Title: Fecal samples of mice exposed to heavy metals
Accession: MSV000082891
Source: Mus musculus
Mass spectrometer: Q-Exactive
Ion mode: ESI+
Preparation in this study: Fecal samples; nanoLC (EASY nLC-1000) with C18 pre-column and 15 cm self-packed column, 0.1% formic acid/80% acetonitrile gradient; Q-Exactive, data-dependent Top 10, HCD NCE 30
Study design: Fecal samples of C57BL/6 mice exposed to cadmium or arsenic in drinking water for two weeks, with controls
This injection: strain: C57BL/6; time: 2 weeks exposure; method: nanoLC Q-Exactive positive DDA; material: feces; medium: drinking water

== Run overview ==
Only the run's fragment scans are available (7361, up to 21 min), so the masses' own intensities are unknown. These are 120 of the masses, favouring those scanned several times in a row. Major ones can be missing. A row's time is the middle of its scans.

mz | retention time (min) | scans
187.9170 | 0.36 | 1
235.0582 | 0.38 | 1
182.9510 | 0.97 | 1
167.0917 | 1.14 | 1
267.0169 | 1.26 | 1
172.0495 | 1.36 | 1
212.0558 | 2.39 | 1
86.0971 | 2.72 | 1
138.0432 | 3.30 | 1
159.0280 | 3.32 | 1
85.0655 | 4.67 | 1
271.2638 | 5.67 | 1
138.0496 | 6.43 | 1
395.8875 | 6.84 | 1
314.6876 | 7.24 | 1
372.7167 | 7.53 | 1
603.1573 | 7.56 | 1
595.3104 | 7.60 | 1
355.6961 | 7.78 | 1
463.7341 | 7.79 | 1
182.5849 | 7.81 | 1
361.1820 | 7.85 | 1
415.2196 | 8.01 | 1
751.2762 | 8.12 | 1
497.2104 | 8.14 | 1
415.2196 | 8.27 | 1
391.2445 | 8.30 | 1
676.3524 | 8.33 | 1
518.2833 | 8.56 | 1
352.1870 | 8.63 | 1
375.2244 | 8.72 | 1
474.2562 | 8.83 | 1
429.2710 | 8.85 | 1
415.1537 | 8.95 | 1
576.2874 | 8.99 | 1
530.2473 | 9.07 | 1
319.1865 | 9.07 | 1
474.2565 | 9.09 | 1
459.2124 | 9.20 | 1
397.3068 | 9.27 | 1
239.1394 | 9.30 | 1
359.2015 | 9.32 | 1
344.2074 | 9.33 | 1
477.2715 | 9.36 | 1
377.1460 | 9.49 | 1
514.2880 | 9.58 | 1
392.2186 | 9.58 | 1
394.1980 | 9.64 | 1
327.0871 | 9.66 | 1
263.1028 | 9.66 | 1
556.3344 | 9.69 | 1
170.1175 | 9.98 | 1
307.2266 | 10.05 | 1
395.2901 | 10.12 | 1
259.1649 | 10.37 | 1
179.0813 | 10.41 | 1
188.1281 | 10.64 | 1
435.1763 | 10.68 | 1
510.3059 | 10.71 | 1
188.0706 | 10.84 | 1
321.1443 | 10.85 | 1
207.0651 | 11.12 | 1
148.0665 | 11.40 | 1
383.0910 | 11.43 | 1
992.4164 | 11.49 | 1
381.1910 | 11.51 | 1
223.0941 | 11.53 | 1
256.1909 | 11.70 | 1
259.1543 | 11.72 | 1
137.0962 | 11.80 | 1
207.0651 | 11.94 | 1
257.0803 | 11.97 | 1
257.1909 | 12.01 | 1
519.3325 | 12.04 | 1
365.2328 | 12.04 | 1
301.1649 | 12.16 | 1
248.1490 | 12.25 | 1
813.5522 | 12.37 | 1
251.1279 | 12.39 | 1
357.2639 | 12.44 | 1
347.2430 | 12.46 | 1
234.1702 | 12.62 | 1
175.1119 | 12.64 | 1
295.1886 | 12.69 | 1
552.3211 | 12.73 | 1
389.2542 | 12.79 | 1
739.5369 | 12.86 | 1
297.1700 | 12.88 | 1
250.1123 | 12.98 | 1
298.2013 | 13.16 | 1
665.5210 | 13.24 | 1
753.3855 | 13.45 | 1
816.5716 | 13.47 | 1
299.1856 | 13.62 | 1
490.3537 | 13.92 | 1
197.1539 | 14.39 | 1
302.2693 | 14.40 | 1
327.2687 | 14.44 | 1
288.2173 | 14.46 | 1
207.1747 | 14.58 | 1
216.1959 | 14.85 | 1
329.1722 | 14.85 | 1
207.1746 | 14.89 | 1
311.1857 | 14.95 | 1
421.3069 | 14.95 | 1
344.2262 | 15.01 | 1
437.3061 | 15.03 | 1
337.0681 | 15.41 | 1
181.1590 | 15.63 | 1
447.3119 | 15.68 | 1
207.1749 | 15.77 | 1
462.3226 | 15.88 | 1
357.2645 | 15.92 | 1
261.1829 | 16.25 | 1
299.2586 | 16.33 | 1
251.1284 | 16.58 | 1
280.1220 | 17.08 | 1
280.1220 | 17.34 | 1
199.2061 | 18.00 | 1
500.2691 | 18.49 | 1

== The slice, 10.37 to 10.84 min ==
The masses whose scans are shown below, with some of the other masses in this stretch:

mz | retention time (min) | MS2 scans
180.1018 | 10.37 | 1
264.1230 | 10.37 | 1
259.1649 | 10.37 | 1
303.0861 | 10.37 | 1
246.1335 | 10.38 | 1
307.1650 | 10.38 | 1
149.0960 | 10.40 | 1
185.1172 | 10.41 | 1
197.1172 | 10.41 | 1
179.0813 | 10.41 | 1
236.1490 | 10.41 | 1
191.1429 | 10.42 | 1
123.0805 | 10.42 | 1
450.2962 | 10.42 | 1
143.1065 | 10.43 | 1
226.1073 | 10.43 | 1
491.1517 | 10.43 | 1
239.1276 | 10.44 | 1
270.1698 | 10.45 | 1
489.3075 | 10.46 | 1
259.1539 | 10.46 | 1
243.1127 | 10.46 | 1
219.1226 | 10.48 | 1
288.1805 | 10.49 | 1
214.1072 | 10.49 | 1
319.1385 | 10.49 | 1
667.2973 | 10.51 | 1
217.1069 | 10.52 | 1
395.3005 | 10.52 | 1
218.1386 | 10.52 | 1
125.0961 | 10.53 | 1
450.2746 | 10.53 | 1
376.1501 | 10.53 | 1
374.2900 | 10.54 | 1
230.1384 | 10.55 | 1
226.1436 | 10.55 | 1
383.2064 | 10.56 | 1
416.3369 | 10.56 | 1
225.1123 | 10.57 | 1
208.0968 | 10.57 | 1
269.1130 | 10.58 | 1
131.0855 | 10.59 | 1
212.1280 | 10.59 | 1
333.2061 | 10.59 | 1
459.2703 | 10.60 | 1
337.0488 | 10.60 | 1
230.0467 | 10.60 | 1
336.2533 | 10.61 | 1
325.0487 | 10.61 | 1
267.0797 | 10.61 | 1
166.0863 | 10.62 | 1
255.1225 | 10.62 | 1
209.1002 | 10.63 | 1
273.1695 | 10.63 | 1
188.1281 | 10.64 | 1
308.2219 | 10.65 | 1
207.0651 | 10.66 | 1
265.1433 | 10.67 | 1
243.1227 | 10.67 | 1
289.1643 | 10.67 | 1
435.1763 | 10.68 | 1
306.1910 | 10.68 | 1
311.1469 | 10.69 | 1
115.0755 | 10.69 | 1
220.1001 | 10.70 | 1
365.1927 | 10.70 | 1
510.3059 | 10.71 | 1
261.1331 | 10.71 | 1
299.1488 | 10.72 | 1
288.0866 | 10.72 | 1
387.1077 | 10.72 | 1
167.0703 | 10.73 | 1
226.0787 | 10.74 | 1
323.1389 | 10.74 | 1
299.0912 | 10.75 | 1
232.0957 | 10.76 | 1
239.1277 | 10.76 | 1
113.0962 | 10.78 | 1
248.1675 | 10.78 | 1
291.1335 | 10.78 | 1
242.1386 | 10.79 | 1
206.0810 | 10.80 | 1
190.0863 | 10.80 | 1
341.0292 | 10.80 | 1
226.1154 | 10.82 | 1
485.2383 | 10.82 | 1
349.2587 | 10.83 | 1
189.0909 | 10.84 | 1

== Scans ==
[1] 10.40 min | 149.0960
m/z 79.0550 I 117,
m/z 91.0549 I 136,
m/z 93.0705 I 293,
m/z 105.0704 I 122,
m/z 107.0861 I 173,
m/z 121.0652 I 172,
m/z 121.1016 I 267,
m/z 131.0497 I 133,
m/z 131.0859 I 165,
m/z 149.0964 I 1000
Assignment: Composition C10H13O+; not identified further. (p = 1.00).
Fragment ions: 149.0964 C10H13O+ (precursor); 131.0859 C10H11+ loss of H2O; 121.1016 C9H13+ loss of CO; 121.0652 C8H9O+ loss of C2H4; 107.0861 C8H11+ loss of C2H2O; 105.0704 C8H9+ loss of C2H4O; 93.0705 C7H9+ loss of C3H4O; 91.0549 C7H7+ loss of C3H6O; 79.0550 C6H7+ loss of C4H6O

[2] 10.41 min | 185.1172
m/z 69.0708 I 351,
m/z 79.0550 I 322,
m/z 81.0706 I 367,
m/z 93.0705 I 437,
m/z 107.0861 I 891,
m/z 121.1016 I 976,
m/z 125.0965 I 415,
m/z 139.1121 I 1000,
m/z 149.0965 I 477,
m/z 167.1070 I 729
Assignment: C10H17O3+; most likely C10H16O3 as [M+H]+. No structure assigned. (p = 0.83).
Fragment ions: 167.1070 C10H15O2+ loss of H2O; 149.0965 C10H13O+ loss of 2 H2O; 139.1121 C9H15O+ loss of CH2O2; 125.0965 C8H13O+ loss of C2H4O2; 121.1016 C9H13+ loss of CH2O2 + H2O; 107.0861 C8H11+ loss of C2H6O3; 93.0705 C7H9+ loss of C3H8O3; 81.0706 C6H9+; 79.0550 C6H7+; 69.0708 C5H9+

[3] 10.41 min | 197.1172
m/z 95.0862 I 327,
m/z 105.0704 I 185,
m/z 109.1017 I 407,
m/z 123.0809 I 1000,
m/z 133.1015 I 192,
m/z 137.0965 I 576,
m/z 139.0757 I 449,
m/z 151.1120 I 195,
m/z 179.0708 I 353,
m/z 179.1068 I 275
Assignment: Composition C11H17O3+; not identified further. (p = 0.99).
Fragment ions: 179.1068 C11H15O2+ loss of H2O; 151.1120 C10H15O+ loss of CH2O2; 139.0757 C8H11O2+ loss of C3H6O; 137.0965 C9H13O+ loss of C2H4O2; 133.1015 C10H13+ loss of CH2O2 + H2O; 123.0809 C8H11O+ loss of C3H6O2; 109.1017 C8H13+ loss of C3H4O3; 105.0704 C8H9+ loss of C3H8O3; 95.0862 C7H11+

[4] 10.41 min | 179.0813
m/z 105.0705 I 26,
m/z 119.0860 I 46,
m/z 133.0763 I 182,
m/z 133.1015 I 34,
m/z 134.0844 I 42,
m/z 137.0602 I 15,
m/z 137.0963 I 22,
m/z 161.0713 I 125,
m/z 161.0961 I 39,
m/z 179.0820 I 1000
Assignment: Composition C9H11N2O2+; not identified further. (p = 0.98).
Fragment ions: 179.0820 C9H11N2O2+ (precursor); 161.0713 C9H9N2O+ loss of H2O; 137.0602 C8H9O2+ loss of CH2N2; 134.0844 C8H10N2+•; 133.0763 C8H9N2+ loss of CH2O2; 105.0705 C8H9+ loss of CH2N2O2

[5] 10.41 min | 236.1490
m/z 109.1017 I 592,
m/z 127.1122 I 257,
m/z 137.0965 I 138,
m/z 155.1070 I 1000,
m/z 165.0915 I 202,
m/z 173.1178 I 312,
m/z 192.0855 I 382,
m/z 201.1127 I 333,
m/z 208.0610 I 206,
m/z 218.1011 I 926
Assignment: C10H22NO5+; most likely C10H18O5 as [M+NH4]+. No structure assigned. (p = 0.93).
Chance of each structure for C10H18O5 [M+NH4]+: 2-Hydroxydecanedioic acid, O=C(O)CCCCCCCC(O)C(=O)O: 53%; not listed: 47%
Fragment ions: 201.1127 C10H17O4+ loss of H2O + NH3; 173.1178 C9H17O3+ loss of CH5NO2; 165.0915 C10H13O2+; 155.1070 C9H15O2+; 137.0965 C9H13O+; 127.1122 C8H15O+; 109.1017 C8H13+

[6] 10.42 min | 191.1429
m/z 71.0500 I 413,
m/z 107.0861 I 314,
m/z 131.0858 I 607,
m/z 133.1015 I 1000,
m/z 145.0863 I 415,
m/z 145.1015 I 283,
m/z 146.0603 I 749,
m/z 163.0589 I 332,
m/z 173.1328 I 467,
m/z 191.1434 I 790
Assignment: Composition C13H19O+; not identified further. (p = 0.97).
Fragment ions: 191.1434 C13H19O+ (precursor); 173.1328 C13H17+ loss of H2O; 145.1015 C11H13+ loss of C2H6O; 133.1015 C10H13+ loss of C3H6O; 131.0858 C10H11+ loss of C3H8O; 107.0861 C8H11+ loss of C5H8O; 71.0500 C4H7O+

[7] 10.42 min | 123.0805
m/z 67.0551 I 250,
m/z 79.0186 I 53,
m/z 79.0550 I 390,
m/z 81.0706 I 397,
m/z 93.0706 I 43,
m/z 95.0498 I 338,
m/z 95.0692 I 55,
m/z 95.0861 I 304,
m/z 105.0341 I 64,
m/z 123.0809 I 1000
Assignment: Composition C8H11O+; not identified further. (p = 1.00).
Fragment ions: 123.0809 C8H11O+ (precursor); 95.0861 C7H11+ loss of CO; 95.0498 C6H7O+ loss of C2H4; 93.0706 C7H9+ loss of CH2O; 81.0706 C6H9+ loss of C2H2O; 79.0550 C6H7+ loss of C2H4O; 79.0186 C5H3O+ loss of C3H8; 67.0551 C5H7+ loss of C3H4O

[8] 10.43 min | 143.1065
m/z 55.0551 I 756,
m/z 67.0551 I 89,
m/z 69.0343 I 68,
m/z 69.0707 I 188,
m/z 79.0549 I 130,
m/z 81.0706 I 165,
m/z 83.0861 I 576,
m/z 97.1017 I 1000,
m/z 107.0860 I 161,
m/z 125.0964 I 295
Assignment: C8H15O2+; most likely C8H14O2 as [M+H]+. No structure assigned. (p = 0.81).
Fragment ions: 125.0964 C8H13O+ loss of H2O; 107.0860 C8H11+ loss of 2 H2O; 97.1017 C7H13+ loss of CH2O2; 83.0861 C6H11+ loss of C2H4O2; 81.0706 C6H9+ loss of C2H6O2; 79.0549 C6H7+; 69.0707 C5H9+ loss of C3H6O2; 69.0343 C4H5O+ loss of C4H10O; 67.0551 C5H7+ loss of C3H8O2; 55.0551 C4H7+ loss of C4H8O2

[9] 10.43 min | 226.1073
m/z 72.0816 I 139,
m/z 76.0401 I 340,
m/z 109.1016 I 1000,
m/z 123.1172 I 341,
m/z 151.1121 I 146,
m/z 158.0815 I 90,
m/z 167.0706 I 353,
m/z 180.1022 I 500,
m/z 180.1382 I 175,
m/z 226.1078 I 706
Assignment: Ion formula probably C11H16NO4+. (p = 0.90).
Fragment ions: 226.1078 C11H16NO4+ (precursor); 180.1022 C10H14NO2+ loss of CH2O2; 167.0706 C9H11O3+ loss of C2H5NO; 158.0815 C7H12NO3+ loss of C4H4O; 151.1121 C10H15O+ loss of CHNO3; 123.1172 C9H15+; 109.1016 C8H13+; 76.0401 C2H6NO2+; 72.0816 C4H10N+

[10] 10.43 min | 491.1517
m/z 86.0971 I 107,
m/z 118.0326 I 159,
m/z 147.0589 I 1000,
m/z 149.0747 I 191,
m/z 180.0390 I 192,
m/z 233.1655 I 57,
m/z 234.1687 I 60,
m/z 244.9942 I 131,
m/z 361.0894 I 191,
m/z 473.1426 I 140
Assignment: Mass differences fit H2O to 473.1426. Small ions: 86.0971 C5H12N+. Formula candidates: C20H31N2O8S2+, score 0.12. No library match.

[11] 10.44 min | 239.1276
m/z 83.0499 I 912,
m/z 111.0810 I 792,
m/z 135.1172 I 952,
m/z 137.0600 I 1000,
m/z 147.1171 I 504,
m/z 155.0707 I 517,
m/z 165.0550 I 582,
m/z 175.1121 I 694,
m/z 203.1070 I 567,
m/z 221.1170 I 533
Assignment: Ion formula probably C13H19O4+. (p = 0.81).
Fragment ions: 203.1070 C13H15O2+ loss of 2 H2O; 175.1121 C12H15O+ loss of CH2O2 + H2O; 165.0550 C9H9O3+ loss of C4H10O; 155.0707 C8H11O3+ loss of C5H8O; 147.1171 C11H15+ loss of C2H4O4; 137.0600 C8H9O2+; 135.1172 C10H15+; 111.0810 C7H11O+; 83.0499 C5H7O+

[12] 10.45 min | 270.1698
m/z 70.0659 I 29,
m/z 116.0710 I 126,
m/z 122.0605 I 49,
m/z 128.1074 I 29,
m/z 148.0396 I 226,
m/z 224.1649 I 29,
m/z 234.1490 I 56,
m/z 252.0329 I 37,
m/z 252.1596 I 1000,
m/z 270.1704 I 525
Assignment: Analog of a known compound (CCCCCC(O)C=CCN1CCCC1C(=O)O); mass difference +13.9793, +O -H2. Formula C14H23NO4, [M+H]+. The scaffold is a hypothesis.
Fragment ions: 270.1704 C14H24NO4+ (precursor); 252.1596 C14H22NO3+ loss of H2O; 224.1649 C13H22NO2+ loss of CH2O2; 116.0710 C5H10NO2+; 70.0659 C4H8N+

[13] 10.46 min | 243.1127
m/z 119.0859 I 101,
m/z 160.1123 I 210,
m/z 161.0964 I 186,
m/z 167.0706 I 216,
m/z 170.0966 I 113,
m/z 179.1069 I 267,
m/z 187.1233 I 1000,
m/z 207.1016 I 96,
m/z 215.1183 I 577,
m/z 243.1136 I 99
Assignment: Composition C14H15N2O2+; not identified further. Another ion of the same compound would help confirm this. (p = 0.91).
Fragment ions: 243.1136 C14H15N2O2+ (precursor); 215.1183 C13H15N2O+ loss of CO; 187.1233 C12H15N2+ loss of C2O2; 170.0966 C12H12N+ loss of C2H3NO2; 161.0964 C11H13O+ loss of C3H2N2O; 160.1123 C11H14N+ loss of C3HNO2; 119.0859 C9H11+

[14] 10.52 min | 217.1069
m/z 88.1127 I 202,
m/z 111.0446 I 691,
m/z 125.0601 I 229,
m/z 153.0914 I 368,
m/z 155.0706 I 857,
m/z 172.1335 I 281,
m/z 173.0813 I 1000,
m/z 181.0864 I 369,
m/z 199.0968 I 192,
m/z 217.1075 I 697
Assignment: Ion formula probably C10H17O5+. (p = 0.68).
Fragment ions: 217.1075 C10H17O5+ (precursor); 199.0968 C10H15O4+ loss of H2O; 181.0864 C10H13O3+ loss of 2 H2O; 173.0813 C8H13O4+ loss of C2H4O; 155.0706 C8H11O3+ loss of C2H6O2; 153.0914 C9H13O2+ loss of CH2O2 + H2O; 125.0601 C7H9O2+ loss of C3H8O3; 111.0446 C6H7O2+

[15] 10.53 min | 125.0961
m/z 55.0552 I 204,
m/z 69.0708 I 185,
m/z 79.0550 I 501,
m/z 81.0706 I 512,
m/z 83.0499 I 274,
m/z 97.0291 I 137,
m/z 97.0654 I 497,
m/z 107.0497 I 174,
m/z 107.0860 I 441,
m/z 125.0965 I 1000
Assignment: C8H13O+; most likely C8H12O as [M+H]+. No structure assigned. (p = 0.78).
Fragment ions: 125.0965 C8H13O+ (precursor); 107.0860 C8H11+ loss of H2O; 97.0654 C6H9O+ loss of C2H4; 83.0499 C5H7O+ loss of C3H6; 81.0706 C6H9+ loss of C2H4O; 79.0550 C6H7+ loss of C2H6O; 69.0708 C5H9+ loss of C3H4O; 55.0552 C4H7+ loss of C4H6O

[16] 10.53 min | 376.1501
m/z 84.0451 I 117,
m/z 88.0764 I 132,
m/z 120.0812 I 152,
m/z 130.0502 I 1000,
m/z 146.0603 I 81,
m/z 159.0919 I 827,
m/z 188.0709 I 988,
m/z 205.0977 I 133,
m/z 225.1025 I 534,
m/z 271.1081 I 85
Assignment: C18H22N3O6+; most likely C18H21N3O6 as [M+H]+. No structure assigned. (p = 0.98). Class: Carboxylic acids and derivatives.
Chance of each structure for C18H21N3O6 [M+H]+: CC(=O)NC(CCC(=O)NC(Cc1c[nH]c2ccccc12)C(=O)O)C(=O)O (in silico): 22%; not listed: 78%
Fragment ions: 271.1081 C15H15N2O3+; 225.1025 C14H13N2O+; 205.0977 C11H13N2O2+; 188.0709 C11H10NO2+; 159.0919 C10H11N2+; 146.0603 C9H8NO+; 130.0502 C5H8NO3+; 120.0812 C8H10N+; 88.0764 C4H10NO+; 84.0451 C4H6NO+

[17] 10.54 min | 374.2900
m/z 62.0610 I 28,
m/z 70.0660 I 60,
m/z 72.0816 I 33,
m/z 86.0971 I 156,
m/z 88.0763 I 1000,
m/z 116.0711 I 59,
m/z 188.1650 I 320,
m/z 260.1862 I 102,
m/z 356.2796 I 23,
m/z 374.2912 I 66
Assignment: C20H40NO5+; most likely C20H39NO5 as [M+H]+. No structure assigned. (p = 0.82).
Fragment ions: 374.2912 C20H40NO5+ (precursor); 260.1862 C13H26NO4+; 188.1650 C10H22NO2+; 116.0711 C5H10NO2+; 88.0763 C4H10NO+; 86.0971 C5H12N+; 70.0660 C4H8N+

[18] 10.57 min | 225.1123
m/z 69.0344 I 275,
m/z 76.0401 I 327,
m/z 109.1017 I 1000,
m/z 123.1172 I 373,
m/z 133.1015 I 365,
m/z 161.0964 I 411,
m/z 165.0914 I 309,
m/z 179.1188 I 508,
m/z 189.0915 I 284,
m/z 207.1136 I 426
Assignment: C12H17O4+; most likely C12H16O4 as [M+H]+. No structure assigned. (p = 0.89).
Fragment ions: 189.0915 C12H13O2+ loss of 2 H2O; 165.0914 C10H13O2+ loss of C2H4O2; 161.0964 C11H13O+ loss of CH2O2 + H2O; 133.1015 C10H13+ loss of C2H4O4; 123.1172 C9H15+; 109.1017 C8H13+; 69.0344 C4H5O+

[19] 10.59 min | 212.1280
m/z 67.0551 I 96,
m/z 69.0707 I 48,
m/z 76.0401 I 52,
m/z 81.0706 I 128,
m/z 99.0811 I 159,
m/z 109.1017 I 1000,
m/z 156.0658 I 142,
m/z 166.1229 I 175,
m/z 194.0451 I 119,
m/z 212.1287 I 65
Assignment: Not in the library, but it fragments like FA 9:2 offset by +57.0215 = +C2H3NO. Formula C11H17NO3, [M+H]+. The formula is firmer than the structure.
Fragment ions: 212.1287 C11H18NO3+ (precursor); 166.1229 C10H16NO+ loss of CH2O2; 156.0658 C7H10NO3+ loss of C4H8; 109.1017 C8H13+; 99.0811 C6H11O+; 81.0706 C6H9+; 69.0707 C5H9+; 67.0551 C5H7+

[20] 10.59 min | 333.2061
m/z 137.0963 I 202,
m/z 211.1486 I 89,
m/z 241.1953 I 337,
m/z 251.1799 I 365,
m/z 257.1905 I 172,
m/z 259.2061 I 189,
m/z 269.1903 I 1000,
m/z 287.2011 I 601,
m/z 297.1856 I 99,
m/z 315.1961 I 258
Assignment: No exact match. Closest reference: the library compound, C=CC1(C)CC(O)C2(CCC3C(C)(C(=O)O)CCCC3(C)C2=O)C1 ([M+H]+ 335.2217), shifted by -2.0157 (-H2). That gives C20H28O4 ([M+H]+). The link is tentative.
Fragment ions: 315.1961 C20H27O3+ loss of H2O; 297.1856 C20H25O2+ loss of 2 H2O; 287.2011 C19H27O2+ loss of CH2O2; 269.1903 C19H25O+ loss of CH2O2 + H2O; 251.1799 C19H23+; 241.1953 C18H25+ loss of C2H4O4; 211.1486 C16H19+; 137.0963 C9H13O+

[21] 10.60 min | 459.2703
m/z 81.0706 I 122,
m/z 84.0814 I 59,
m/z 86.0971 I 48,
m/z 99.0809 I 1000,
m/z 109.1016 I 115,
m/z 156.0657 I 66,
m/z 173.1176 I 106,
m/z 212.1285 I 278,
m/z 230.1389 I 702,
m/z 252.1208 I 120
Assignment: The ion at 230.1389 would be the monomer if this is a proton-bound dimer. Small ions: 109.1016 C8H13+, 99.0809 C6H11O+, 84.0814 C5H10N+, 81.0706 C6H9+. Formula candidates: C22H39N2O8+, score 0.37. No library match.

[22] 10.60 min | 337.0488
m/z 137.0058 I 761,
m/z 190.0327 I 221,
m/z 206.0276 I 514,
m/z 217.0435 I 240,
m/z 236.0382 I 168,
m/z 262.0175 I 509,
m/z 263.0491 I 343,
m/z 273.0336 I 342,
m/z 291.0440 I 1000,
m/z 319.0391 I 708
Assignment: C14H13N2O6S+; most likely C14H12N2O6S as [M+H]+. No structure assigned. (p = 0.92). Class: Carboxylic acids and derivatives.
Fragment ions: 319.0391 C14H11N2O5S+ loss of H2O; 291.0440 C13H11N2O4S+ loss of CH2O2; 273.0336 C13H9N2O3S+ loss of CH2O2 + H2O; 263.0491 C12H11N2O3S+ loss of C2H2O3; 262.0175 C12H8NO4S+ loss of C2H5NO2; 236.0382 C11H10NO3S+; 217.0435 C11H9N2OS+; 206.0276 C10H8NO2S+; 190.0327 C10H8NOS+; 137.0058 C7H5OS+

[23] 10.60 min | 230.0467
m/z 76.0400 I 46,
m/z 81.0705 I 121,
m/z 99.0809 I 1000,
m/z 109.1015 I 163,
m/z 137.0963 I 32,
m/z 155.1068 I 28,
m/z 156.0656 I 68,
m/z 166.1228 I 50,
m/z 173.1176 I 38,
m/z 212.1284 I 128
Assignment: Small ions: 99.0809 C6H11O+. No formula scored well. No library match.

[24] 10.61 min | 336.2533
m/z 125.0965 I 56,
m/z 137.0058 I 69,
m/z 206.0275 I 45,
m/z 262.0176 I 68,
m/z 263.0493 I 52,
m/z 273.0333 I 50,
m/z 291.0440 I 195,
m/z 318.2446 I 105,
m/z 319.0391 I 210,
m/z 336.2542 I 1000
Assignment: Ion formula probably C20H34NO3+.

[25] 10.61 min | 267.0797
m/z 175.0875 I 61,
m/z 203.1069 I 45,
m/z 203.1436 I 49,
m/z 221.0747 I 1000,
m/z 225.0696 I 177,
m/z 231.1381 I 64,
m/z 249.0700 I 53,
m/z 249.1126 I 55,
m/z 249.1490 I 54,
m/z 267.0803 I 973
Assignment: Ion formula probably C12H15N2O3S+. (p = 0.78).
Fragment ions: 267.0803 C12H15N2O3S+ (precursor); 249.0700 C12H13N2O2S+ loss of H2O; 225.0696 C10H13N2O2S+ loss of C2H2O; 221.0747 C11H13N2OS+ loss of CH2O2; 175.0875 C10H11N2O+ loss of C2H4O2S

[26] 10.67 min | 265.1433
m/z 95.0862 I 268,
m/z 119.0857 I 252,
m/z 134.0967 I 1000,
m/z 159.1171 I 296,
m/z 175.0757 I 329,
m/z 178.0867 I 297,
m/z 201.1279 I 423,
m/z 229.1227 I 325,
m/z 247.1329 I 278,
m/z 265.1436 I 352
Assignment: C15H21O4+; most likely C15H20O4 as [M+H]+. No structure assigned. (p = 0.85).
Fragment ions: 265.1436 C15H21O4+ (precursor); 247.1329 C15H19O3+ loss of H2O; 229.1227 C15H17O2+ loss of 2 H2O; 201.1279 C14H17O+ loss of CH2O2 + H2O; 175.0757 C11H11O2+ loss of C4H10O2; 159.1171 C12H15+; 119.0857 C9H11+; 95.0862 C7H11+

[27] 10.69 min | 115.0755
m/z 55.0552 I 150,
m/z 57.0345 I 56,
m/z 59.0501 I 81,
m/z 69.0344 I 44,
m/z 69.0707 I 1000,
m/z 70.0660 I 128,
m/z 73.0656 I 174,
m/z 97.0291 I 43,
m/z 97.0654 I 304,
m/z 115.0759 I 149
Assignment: Mass differences fit H2O to 97.0654, C2H2O to 73.0656, CH2O2 to 69.0707, C2H4O2 to 55.0552. Small ions: 97.0654 C6H9O+, 73.0656 C4H9O+, 70.0660 C4H8N+, 69.0707 C5H9+, 59.0501 C3H7O+, 57.0345 C3H5O+, 55.0552 C4H7+. No formula scored well. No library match.

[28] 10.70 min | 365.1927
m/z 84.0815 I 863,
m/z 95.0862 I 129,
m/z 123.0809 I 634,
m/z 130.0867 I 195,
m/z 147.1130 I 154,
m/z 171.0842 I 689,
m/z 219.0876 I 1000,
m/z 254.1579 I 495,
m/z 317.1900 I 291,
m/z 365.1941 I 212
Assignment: C16H33N2O3S2+; most likely C16H32N2O3S2 as [M+H]+. No structure assigned. (p = 0.76). Class: Carboxylic acids and derivatives.
Chance of each structure for C16H32N2O3S2 [M+H]+: CSCCC(CCCCC(=O)NCCCCC(N)C(=O)O)SC (in silico): 18%; not listed: 82%
Fragment ions: 365.1941 C16H33N2O3S2+ (precursor); 317.1900 C15H29N2O3S+ loss of CH4S; 254.1579 C14H24NOS+; 219.0876 C10H19OS2+; 171.0842 C9H15OS+; 147.1130 C6H15N2O2+; 130.0867 C6H12NO2+; 123.0809 C8H11O+; 95.0862 C7H11+; 84.0815 C5H10N+

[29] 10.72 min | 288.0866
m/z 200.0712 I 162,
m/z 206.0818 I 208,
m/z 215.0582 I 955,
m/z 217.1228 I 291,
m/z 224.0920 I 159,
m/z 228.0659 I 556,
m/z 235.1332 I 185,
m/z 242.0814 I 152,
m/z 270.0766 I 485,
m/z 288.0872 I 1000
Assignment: Formula C15H13NO5 ([M+H]+), rings plus double bonds: 10. No structure assigned.
Fragment ions: 288.0872 C15H14NO5+ (precursor); 270.0766 C15H12NO4+ loss of H2O; 242.0814 C14H12NO3+ loss of CH2O2; 228.0659 C13H10NO3+ loss of C2H4O2; 215.0582 C12H9NO3+•; 206.0818 C11H12NO3+ loss of C4H2O2; 200.0712 C12H10NO2+ loss of C3H4O3

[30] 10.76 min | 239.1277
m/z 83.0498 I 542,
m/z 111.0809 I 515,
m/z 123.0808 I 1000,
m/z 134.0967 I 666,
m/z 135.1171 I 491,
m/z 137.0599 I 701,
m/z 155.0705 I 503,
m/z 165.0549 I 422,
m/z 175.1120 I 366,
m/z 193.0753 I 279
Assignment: Ion formula probably C13H19O4+. (p = 0.81).
Fragment ions: 175.1120 C12H15O+ loss of CH2O2 + H2O; 165.0549 C9H9O3+ loss of C4H10O; 155.0705 C8H11O3+ loss of C5H8O; 137.0599 C8H9O2+; 135.1171 C10H15+; 123.0808 C8H11O+; 111.0809 C7H11O+; 83.0498 C5H7O+

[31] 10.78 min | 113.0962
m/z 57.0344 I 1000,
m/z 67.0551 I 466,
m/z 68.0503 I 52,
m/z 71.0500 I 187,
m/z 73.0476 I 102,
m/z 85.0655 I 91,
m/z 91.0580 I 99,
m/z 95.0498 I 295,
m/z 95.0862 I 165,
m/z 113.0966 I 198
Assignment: C7H13O+; most likely C7H12O as [M+H]+. No structure assigned. (p = 0.75).
Chance of each structure for C7H12O [M+H]+: 4-Heptenal, CCC=CCCC=O: 7%; 1-Hepten-3-one, C=CC(=O)CCCC: 4%; 3-ethylpenta-1,4-dien-3-ol, C=CC(O)(C=C)CC: 4%; 1,6-Heptadien-4-ol, C=CCC(O)CC=C: 3%; not listed: 82%
Fragment ions: 113.0966 C7H13O+ (precursor); 95.0862 C7H11+ loss of H2O; 85.0655 C5H9O+ loss of C2H4; 71.0500 C4H7O+ loss of C3H6; 67.0551 C5H7+ loss of C2H6O; 57.0344 C3H5O+ loss of C4H8

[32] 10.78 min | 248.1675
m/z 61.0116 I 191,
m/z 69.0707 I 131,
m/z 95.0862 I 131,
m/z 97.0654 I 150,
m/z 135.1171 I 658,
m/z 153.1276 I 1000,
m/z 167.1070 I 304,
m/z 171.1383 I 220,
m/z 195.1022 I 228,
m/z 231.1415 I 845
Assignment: Composition C12H26NO2S+; not identified further. (p = 0.98).
Fragment ions: 231.1415 C12H23O2S+ loss of NH3; 171.1383 C10H19O2+ loss of C2H7NS; 153.1276 C10H17O+; 135.1171 C10H15+; 97.0654 C6H9O+; 95.0862 C7H11+; 69.0707 C5H9+; 61.0116 C2H5S+

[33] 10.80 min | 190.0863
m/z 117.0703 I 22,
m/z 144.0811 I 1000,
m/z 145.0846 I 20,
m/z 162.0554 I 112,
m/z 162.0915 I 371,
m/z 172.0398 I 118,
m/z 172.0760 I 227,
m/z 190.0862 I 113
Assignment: Composition C11H12NO2+; not identified further. Possibly formed in the source. (p = 1.00).
Fragment ions: 190.0862 C11H12NO2+ (precursor); 172.0760 C11H10NO+ loss of H2O; 162.0915 C10H12NO+ loss of CO; 162.0554 C9H8NO2+ loss of C2H4; 144.0811 C10H10N+ loss of CH2O2

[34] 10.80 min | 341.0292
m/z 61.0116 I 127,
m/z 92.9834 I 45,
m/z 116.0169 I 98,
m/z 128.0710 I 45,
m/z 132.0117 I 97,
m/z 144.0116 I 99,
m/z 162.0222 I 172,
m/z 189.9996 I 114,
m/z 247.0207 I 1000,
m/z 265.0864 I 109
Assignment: Formula candidates: C9H13N2O10S+, score 0.10. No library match.

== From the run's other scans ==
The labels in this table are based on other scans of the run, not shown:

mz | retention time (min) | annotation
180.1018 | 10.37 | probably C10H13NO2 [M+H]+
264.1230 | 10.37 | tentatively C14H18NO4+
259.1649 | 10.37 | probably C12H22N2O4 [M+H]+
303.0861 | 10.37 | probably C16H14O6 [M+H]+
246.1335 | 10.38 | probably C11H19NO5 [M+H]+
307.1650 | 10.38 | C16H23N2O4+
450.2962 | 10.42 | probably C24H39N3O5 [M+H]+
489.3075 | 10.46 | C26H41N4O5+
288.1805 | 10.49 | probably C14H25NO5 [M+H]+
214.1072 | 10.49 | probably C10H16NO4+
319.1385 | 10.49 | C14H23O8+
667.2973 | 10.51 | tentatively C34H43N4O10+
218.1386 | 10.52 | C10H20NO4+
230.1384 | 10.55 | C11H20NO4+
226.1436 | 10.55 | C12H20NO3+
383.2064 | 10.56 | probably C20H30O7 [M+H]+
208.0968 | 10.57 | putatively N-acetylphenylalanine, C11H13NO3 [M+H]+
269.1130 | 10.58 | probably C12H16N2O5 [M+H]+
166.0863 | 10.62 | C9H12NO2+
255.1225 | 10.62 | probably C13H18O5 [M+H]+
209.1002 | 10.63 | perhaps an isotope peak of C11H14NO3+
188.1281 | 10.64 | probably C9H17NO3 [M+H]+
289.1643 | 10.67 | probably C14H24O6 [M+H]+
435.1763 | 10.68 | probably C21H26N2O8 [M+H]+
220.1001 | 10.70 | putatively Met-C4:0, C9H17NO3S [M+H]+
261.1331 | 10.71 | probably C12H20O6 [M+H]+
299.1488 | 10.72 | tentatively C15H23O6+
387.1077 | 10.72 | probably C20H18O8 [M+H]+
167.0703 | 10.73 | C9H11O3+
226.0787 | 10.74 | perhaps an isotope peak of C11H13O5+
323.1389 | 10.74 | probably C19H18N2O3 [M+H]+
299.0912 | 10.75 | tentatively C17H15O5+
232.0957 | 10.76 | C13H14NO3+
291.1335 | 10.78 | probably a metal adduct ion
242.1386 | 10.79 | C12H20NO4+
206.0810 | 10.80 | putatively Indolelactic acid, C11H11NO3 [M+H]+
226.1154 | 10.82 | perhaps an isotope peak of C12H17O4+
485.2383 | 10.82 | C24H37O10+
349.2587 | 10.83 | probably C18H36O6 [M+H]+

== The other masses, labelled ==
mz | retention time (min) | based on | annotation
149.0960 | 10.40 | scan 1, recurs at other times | C10H13O+ (perhaps background, or a peak's tail)
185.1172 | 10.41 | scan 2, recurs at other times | probably C10H16O3 [M+H]+ (perhaps background, or a peak's tail)
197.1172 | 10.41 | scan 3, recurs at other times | C11H17O3+ (perhaps background, or a peak's tail)
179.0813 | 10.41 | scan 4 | C9H11N2O2+
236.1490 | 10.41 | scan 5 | probably C10H18O5 [M+NH4]+
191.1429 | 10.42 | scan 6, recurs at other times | C13H19O+ (perhaps background, or a peak's tail)
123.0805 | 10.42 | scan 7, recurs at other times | C8H11O+ (perhaps background, or a peak's tail)
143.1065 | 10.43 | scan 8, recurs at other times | probably C8H14O2 [M+H]+ (perhaps background, or a peak's tail)
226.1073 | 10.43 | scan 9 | tentatively C11H16NO4+
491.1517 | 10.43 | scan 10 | no label
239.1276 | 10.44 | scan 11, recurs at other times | tentatively C13H19O4+ (perhaps background, or a peak's tail)
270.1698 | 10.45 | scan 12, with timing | probably [M+H-H2O]+ of the molecule that gives 288.1805 (C14H25NO5)
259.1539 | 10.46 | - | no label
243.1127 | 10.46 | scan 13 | probably C14H15N2O2+
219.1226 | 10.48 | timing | probably [M+H]+ of the molecule that gives 236.1490 (C10H18O5)
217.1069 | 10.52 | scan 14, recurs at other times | tentatively C10H17O5+ (perhaps background, or a peak's tail)
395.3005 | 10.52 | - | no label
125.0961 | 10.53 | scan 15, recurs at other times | probably C8H12O [M+H]+ (perhaps background, or a peak's tail)
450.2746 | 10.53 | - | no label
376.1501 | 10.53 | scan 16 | probably C18H21N3O6 [M+H]+
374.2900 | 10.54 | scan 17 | probably C20H39NO5 [M+H]+
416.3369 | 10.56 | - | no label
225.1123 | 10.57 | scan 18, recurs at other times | probably C12H16O4 [M+H]+ (perhaps background, or a peak's tail)
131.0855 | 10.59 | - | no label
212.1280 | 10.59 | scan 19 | probably C11H17NO3 [M+H]+
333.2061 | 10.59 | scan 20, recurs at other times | probably C20H28O4 [M+H]+ (perhaps background, or a peak's tail)
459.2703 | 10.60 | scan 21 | no label
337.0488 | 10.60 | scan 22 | probably C14H12N2O6S [M+H]+
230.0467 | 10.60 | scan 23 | no label
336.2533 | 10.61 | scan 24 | tentatively C20H34NO3+
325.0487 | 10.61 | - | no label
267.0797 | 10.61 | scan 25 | tentatively C12H15N2O3S+
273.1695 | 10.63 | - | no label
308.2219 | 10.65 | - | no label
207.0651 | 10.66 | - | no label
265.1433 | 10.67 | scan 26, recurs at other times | probably C15H20O4 [M+H]+ (perhaps background, or a peak's tail)
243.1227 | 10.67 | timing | probably [M+H-H2O]+ of the molecule that gives 261.1331 (C12H20O6)
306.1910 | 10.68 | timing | probably [M+NH4]+ of the molecule that gives 289.1643 (C14H24O6)
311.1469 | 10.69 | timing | probably [M+Na]+ of the molecule that gives 289.1643 (C14H24O6)
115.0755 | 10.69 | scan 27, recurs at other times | no label (perhaps background, or a peak's tail)
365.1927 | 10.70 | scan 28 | probably C16H32N2O3S2 [M+H]+
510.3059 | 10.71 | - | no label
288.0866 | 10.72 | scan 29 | probably C15H13NO5 [M+H]+
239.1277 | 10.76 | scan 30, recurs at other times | tentatively C13H19O4+ (perhaps background, or a peak's tail)
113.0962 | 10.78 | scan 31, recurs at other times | probably C7H12O [M+H]+ (perhaps background, or a peak's tail)
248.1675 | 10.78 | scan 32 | C12H26NO2S+
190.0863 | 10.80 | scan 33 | C11H12NO2+
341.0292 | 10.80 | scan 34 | no label
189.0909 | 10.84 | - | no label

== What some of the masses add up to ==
- At 10.41 min, 2 masses probably come from one molecule, C10H18O5: 236.1490 [M+NH4]+ and 219.1226 [M+H]+.
- At 10.49 min, 2 masses probably come from one molecule, C14H25NO5: 288.1805 [M+H]+ and 270.1698 [M+H-H2O]+.
- At 10.67 min, 3 masses probably come from one molecule, C14H24O6: 289.1643 [M+H]+, 311.1469 [M+Na]+ and 306.1910 [M+NH4]+.
- At 10.71 min, 2 masses probably come from one molecule, C12H20O6: 261.1331 [M+H]+ and 243.1227 [M+H-H2O]+.